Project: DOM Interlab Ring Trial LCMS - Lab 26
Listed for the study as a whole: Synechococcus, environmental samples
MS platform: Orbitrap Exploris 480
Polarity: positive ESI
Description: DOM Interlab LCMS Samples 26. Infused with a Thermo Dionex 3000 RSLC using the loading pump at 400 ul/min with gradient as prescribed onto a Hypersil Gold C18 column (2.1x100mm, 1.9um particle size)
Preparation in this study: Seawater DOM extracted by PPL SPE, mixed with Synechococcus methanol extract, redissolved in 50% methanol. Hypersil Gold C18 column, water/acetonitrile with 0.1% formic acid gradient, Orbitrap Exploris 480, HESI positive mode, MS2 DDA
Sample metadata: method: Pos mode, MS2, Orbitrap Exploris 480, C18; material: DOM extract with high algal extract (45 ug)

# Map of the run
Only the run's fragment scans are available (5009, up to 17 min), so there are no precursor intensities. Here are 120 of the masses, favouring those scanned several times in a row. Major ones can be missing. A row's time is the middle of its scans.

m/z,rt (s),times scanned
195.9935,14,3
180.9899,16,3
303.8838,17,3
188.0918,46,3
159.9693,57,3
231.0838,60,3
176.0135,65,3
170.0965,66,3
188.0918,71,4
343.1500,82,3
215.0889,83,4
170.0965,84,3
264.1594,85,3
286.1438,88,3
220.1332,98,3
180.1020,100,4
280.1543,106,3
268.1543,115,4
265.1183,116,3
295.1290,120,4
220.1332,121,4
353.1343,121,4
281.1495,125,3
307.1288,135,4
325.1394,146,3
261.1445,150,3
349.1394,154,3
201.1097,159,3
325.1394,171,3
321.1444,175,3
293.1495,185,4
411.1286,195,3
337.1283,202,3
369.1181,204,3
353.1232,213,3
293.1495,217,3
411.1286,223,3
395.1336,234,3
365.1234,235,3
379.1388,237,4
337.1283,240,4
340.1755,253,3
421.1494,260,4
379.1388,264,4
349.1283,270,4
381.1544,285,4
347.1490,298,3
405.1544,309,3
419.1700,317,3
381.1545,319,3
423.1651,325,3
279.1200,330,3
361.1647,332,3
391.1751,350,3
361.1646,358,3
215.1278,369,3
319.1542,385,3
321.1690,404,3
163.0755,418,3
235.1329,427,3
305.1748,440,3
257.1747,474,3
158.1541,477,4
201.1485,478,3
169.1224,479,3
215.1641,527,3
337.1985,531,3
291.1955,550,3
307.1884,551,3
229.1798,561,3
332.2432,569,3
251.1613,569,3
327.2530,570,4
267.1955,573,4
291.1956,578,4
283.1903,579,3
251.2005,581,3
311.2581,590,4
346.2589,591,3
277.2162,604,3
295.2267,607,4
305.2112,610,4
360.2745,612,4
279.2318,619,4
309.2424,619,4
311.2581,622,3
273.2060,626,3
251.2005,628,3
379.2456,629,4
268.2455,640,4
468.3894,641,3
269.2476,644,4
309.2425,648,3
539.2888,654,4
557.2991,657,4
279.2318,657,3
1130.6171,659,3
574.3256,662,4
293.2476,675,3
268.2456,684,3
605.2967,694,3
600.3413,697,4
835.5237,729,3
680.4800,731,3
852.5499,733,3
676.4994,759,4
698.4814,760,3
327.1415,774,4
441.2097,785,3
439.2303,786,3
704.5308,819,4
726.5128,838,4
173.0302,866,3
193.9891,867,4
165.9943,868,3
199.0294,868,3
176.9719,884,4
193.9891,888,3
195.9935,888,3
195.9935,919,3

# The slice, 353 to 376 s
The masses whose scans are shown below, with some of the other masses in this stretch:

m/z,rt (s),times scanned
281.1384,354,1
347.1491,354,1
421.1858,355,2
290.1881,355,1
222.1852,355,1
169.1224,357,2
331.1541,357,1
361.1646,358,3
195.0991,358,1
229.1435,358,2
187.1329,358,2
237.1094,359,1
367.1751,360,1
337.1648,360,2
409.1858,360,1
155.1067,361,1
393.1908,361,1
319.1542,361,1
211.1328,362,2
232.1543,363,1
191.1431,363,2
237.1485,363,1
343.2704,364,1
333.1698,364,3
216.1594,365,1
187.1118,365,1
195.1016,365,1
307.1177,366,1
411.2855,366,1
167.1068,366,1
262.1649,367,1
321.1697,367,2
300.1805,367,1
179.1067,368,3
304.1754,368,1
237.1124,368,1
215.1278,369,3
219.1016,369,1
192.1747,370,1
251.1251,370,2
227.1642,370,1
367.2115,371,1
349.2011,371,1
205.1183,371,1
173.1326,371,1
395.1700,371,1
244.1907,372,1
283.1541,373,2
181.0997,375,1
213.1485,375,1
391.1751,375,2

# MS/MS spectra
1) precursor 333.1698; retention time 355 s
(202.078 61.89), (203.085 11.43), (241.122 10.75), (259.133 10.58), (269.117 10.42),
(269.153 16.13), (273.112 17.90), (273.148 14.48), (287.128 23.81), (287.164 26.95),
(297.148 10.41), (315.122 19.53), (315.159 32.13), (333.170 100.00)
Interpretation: Assigned product ions: 315.159 C19H23O4+, 287.164 C18H23O3+. Ion formula C19H25O5+; adduct and structure open.

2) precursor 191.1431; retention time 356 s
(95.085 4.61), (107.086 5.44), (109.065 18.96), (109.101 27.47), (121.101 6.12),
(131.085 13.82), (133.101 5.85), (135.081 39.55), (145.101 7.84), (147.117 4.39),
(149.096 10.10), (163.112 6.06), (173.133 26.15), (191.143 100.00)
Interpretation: Fragment formulas: 173.133 C13H17+, 135.081 C9H11O+, 109.101 C8H13+. Ion formula C13H19O+; adduct and structure open.

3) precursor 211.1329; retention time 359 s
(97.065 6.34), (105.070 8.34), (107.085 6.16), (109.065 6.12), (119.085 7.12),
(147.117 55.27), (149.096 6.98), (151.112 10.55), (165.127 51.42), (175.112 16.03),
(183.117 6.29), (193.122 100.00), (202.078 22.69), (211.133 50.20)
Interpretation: Ion formula C12H19O3+; adduct and structure open.

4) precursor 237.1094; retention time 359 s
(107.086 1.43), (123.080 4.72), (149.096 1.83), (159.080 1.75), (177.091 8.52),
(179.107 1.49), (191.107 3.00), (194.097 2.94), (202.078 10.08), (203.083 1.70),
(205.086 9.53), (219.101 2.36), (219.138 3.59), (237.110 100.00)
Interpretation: Ion formula C11H18NaO4+; adduct and structure open. This ion alone may not settle the call.

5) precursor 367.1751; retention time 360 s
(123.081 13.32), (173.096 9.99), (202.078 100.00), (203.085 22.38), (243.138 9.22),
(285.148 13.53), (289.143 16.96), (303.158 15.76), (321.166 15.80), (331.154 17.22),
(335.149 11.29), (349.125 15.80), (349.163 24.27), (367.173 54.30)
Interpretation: Fragment formulas: 331.154 C19H23O5+, 289.143 C17H21O4+. Ion C19H27O7+, likely [M+H]+ of C19H26O7; structure open.
Chance of each structure for C19H26O7 [M+H]+:
- 30% Longilactone, CC1=CC(=O)C(O)C2(C)C1C(O)C1OC(=O)C3C(C)C(O)C(O)C2C13C
- 70% not listed

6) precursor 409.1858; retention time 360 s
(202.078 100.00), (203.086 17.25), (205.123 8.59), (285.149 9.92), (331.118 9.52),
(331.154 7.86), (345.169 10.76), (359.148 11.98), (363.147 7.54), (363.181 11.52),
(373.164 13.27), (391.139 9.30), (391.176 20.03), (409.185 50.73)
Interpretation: Ion C21H29O8+, likely [M+H]+ of C21H28O8; structure open.

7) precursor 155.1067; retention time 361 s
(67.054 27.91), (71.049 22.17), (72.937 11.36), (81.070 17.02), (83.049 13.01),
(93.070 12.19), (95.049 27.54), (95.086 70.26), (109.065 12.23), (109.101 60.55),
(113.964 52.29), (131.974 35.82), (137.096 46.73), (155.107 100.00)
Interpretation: Fragments: 137.096 C9H13O+, 109.101 C8H13+, 95.086 C7H11+, 95.049 C6H7O+, 71.049 C4H7O+, 67.054 C5H7+. Ion formula C9H15O2+; adduct and structure open.

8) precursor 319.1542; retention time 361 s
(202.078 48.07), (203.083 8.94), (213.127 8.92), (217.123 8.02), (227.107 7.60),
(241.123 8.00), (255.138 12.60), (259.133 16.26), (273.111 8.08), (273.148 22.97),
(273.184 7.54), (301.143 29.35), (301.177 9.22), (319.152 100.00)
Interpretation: Assigned product ions: 301.143 C18H21O4+, 273.148 C17H21O3+. Ion formula C18H23O5+; adduct and structure open.

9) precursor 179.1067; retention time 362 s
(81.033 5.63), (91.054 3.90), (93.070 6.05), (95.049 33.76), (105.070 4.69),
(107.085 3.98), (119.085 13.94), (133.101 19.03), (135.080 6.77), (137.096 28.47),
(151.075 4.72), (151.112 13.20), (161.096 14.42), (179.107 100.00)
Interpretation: Assigned ions: 161.096 C11H13O+, 151.112 C10H15O+, 137.096 C9H13O+, 133.101 C10H13+, 119.085 C9H11+, 95.049 C6H7O+. Ion formula C11H15O2+; adduct and structure open.

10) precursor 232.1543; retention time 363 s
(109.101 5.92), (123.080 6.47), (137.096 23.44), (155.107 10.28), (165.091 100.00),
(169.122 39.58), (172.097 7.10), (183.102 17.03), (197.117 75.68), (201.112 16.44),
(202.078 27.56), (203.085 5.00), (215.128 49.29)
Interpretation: Ion formula C11H22NO4+; adduct and structure open.

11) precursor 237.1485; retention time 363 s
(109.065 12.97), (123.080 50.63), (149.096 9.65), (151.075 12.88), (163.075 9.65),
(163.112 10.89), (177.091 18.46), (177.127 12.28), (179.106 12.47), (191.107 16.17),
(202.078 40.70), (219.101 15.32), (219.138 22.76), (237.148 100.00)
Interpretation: Fragment formulas: 219.138 C14H19O2+, 177.091 C11H13O2+. Ion C14H21O3+, likely [M+H]+ of C14H20O3; structure open.
Chance of each structure for C14H20O3 [M+H]+:
- 16% CC(=O)C=C(C)C12OOC(C=C1C)CC2(C)C
- 4% foedanolide, CCCCC1C(=O)C(C)=C(C)C12CCC(=O)O2
- 80% not listed

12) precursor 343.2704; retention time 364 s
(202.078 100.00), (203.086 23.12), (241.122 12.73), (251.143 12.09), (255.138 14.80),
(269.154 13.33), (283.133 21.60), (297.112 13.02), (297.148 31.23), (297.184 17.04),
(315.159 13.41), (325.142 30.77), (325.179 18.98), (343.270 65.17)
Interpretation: Not annotated.

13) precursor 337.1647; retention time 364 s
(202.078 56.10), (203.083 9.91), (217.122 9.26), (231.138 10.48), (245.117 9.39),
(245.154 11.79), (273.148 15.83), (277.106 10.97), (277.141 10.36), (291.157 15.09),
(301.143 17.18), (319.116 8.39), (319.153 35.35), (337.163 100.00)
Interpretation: Assigned product ions: 319.153 C18H23O5+, 301.143 C18H21O4+. Ion C18H25O6+, likely [M+H]+ of C18H24O6; structure open.
Chance of each structure for C18H24O6 [M+H]+:
- 14% Dihydrotetrodecamycin, CC1OC(=O)C2=C1OC1C(O)C3(O)CCCCC3C(C)(C2=O)C1C
- 5% CCCC1C2=C(CCC3=C(CC1CC)C(=O)OC3O)C(O)OC2=O
- 4% CC(O)C1OC(=O)CC2C3(C)CCCC4(C)C(=O)OC(C43)C3OC132 (in silico)
- 77% not listed

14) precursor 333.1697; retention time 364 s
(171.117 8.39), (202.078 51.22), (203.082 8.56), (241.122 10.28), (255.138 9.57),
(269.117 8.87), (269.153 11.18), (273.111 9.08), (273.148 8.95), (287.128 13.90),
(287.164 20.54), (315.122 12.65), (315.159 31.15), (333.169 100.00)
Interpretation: Fragments: 315.159 C19H23O4+, 287.164 C18H23O3+, 287.128 C17H19O4+, 269.153 C18H21O2+. Ion formula C19H25O5+; adduct and structure open.

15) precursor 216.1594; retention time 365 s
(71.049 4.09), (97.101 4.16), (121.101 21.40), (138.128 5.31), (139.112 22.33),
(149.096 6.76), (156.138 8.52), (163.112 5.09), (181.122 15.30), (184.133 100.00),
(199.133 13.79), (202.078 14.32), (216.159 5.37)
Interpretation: Peaks explained: 199.133 C11H19O3+, 184.133 C10H18NO2+, 181.122 C11H17O2+, 156.138 C9H18NO+, 149.096 C10H13O+, 139.112 C9H15O+. Ion C11H22NO3+, likely [M+H]+ of C11H21NO3; structure open. Likely class: Fatty Acyls.

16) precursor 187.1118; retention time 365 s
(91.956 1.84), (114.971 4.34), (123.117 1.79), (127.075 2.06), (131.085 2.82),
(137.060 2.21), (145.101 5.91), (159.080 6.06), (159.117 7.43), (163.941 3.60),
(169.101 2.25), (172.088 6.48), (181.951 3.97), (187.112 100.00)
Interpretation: Peaks explained: 159.117 C12H15+, 159.080 C11H11O+, 145.101 C11H13+, 131.085 C10H11+. Ion formula C13H15O+; adduct and structure open.
Chance of each structure for C13H14O [M+H]+:
- 15% 2-methyl-3-phenylcyclohex-2-en-1-one, CC1=C(c2ccccc2)CCCC1=O
- 8% 4,7-dimethylspiro[2H-indene-3,1'-cyclopropane]-1-one, Cc1ccc(C)c2c1C(=O)CC21CC1
- 3% 2-ethyl-5-phenylpenta-2,4-dienal, CCC(C=O)=CC=Cc1ccccc1
- 74% not listed

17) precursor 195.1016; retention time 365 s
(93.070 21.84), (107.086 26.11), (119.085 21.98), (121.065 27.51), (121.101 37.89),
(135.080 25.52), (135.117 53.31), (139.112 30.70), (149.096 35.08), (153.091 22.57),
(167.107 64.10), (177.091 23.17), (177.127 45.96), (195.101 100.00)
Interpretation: Assigned ions: 167.107 C10H15O2+, 149.096 C10H13O+, 139.112 C9H15O+, 121.065 C8H9O+. Ion formula C11H15O3+; adduct and structure open.

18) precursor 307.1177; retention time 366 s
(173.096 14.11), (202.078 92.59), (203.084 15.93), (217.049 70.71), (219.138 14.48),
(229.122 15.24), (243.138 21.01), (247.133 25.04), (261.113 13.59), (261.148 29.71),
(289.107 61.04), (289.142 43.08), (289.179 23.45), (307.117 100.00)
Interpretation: Assigned product ions: 289.107 C16H17O5+, 229.122 C15H17O2+, 217.049 C12H9O4+. Ion formula C16H19O6+; adduct and structure open.

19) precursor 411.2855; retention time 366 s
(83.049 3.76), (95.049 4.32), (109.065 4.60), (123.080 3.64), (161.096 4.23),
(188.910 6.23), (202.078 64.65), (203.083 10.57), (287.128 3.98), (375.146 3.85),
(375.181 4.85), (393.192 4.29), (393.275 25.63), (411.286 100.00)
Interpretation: Neutral losses: H2O to 393.275. Fragments with one fitting formula: 109.065 C7H9O+, 95.049 C6H7O+, 83.049 C5H7O+.

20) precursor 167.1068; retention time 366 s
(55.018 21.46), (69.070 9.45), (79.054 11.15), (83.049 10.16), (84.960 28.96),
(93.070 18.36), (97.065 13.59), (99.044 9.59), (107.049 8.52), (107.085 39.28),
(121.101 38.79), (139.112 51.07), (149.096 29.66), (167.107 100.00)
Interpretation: Assigned ions: 149.096 C10H13O+, 139.112 C9H15O+, 107.085 C8H11+. Ion formula C10H15O2+; adduct and structure open.

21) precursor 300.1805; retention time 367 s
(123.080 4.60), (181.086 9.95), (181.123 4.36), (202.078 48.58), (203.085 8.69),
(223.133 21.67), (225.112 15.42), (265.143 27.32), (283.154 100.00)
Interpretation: Assigned product ions: 283.154 C15H23O5+, 265.143 C15H21O4+. Ion C15H26NO5+, likely [M+NH4]+ of C15H22O5; structure open.

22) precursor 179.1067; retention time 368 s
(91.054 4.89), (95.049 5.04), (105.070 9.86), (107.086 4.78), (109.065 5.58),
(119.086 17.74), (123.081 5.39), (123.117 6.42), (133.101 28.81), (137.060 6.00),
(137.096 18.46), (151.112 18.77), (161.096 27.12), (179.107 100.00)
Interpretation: Fragments: 161.096 C11H13O+, 151.112 C10H15O+, 137.096 C9H13O+, 133.101 C10H13+. Ion formula C11H15O2+; adduct and structure open.

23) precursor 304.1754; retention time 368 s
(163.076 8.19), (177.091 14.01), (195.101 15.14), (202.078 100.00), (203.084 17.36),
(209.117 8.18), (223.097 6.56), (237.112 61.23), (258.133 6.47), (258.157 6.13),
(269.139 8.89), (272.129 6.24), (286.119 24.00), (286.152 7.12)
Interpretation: Ion formula C14H26NO6+; adduct and structure open. This scan alone may not settle the call.

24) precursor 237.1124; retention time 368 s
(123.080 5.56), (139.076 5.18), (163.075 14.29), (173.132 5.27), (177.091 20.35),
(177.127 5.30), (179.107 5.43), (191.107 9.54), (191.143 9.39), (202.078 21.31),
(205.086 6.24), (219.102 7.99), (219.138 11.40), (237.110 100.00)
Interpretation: Neutral losses: H2O to 219.102, CH4O to 205.086, CH2O2 to 191.107, C2H4O2 to 177.091. Fragments with one fitting formula: 139.076 C8H11O2+.

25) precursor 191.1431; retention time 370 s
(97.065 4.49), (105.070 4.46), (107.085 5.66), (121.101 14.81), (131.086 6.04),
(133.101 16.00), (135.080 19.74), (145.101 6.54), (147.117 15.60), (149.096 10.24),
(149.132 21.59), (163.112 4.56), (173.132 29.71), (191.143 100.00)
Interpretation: Fragment formulas: 173.132 C13H17+, 149.132 C11H17+. Ion formula C13H19O+; adduct and structure open.

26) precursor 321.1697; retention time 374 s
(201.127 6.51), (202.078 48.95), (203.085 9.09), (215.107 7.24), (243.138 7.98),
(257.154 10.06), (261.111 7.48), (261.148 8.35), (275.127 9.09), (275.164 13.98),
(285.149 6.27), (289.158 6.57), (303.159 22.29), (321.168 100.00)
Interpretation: Assigned product ions: 303.159 C18H23O4+, 275.164 C17H23O3+, 275.127 C16H19O4+, 257.154 C17H21O2+. Best formula C18H24O5 as [M+H]+; not identified further.

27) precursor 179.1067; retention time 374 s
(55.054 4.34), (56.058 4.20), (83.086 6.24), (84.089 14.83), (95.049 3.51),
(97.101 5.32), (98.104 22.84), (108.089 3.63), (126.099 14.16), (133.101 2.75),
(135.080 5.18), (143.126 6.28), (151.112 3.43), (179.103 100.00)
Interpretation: Neutral losses: CO to 151.112, CH2O2 to 133.101. Fragments with one fitting formula: 135.080 C9H11O+, 97.101 C7H13+, 95.049 C6H7O+, 83.086 C6H11+, 55.054 C4H7+.

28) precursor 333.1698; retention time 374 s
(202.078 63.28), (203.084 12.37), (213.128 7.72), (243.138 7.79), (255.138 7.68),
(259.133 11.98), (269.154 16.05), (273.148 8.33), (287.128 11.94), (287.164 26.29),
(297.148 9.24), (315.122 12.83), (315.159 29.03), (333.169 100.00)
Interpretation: Assigned ions: 315.159 C19H23O4+, 287.164 C18H23O3+, 269.154 C18H21O2+. Ion formula C19H25O5+; adduct and structure open.

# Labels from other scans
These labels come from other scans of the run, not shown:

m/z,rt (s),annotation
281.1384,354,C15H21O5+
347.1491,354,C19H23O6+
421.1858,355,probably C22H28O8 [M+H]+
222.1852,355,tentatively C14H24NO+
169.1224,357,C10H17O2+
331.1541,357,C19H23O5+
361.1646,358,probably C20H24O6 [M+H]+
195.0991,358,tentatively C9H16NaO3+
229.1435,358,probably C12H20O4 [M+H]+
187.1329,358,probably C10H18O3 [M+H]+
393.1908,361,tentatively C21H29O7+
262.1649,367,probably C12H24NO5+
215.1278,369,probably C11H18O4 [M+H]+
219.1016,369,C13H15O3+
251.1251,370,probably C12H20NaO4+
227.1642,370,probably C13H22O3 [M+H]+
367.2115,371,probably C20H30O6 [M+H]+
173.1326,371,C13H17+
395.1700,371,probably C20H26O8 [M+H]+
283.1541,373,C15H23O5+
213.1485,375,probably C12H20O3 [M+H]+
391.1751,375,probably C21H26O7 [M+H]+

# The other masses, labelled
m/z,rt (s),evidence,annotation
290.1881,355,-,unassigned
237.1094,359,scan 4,probably C11H18NaO4+
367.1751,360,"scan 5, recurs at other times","probably C19H26O7 [M+H]+ (perhaps background, or a peak's tail)"
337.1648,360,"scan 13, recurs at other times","probably C18H24O6 [M+H]+ (perhaps background, or a peak's tail)"
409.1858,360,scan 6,probably C21H28O8 [M+H]+
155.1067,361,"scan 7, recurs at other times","C9H15O2+ (perhaps background, or a peak's tail)"
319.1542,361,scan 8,C18H23O5+
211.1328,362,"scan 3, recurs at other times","C12H19O3+ (perhaps background, or a peak's tail)"
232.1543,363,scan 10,C11H22NO4+
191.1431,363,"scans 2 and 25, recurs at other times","C13H19O+ (perhaps background, or a peak's tail)"
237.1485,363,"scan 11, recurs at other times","probably C14H20O3 [M+H]+ (perhaps background, or a peak's tail)"
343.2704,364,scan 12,unassigned
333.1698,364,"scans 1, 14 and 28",C19H25O5+
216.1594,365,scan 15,probably C11H21NO3 [M+H]+
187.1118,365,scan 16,C13H15O+
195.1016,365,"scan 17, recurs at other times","C11H15O3+ (perhaps background, or a peak's tail)"
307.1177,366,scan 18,C16H19O6+
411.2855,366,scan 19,unassigned
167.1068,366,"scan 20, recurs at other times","C10H15O2+ (perhaps background, or a peak's tail)"
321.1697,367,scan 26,probably C18H24O5 [M+H]+
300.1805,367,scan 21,probably C15H22O5 [M+NH4]+
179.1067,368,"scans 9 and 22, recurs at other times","C11H15O2+ (perhaps background, or a peak's tail)"
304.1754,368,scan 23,probably C14H26NO6+
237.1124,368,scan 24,unassigned
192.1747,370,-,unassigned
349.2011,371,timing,probably [M+H-H2O]+ of the molecule that gives 367.2115 (C20H30O6)
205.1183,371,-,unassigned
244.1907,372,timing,probably [M+NH4]+ of the molecule that gives 227.1642 (C13H22O3)
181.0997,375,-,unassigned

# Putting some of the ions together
- At 370 s, 2 masses probably come from one molecule, C13H22O3: 227.1642 [M+H]+ and 244.1907 [M+NH4]+.
- At 371 s, 2 masses probably come from one molecule, C20H30O6: 367.2115 [M+H]+ and 349.2011 [M+H-H2O]+.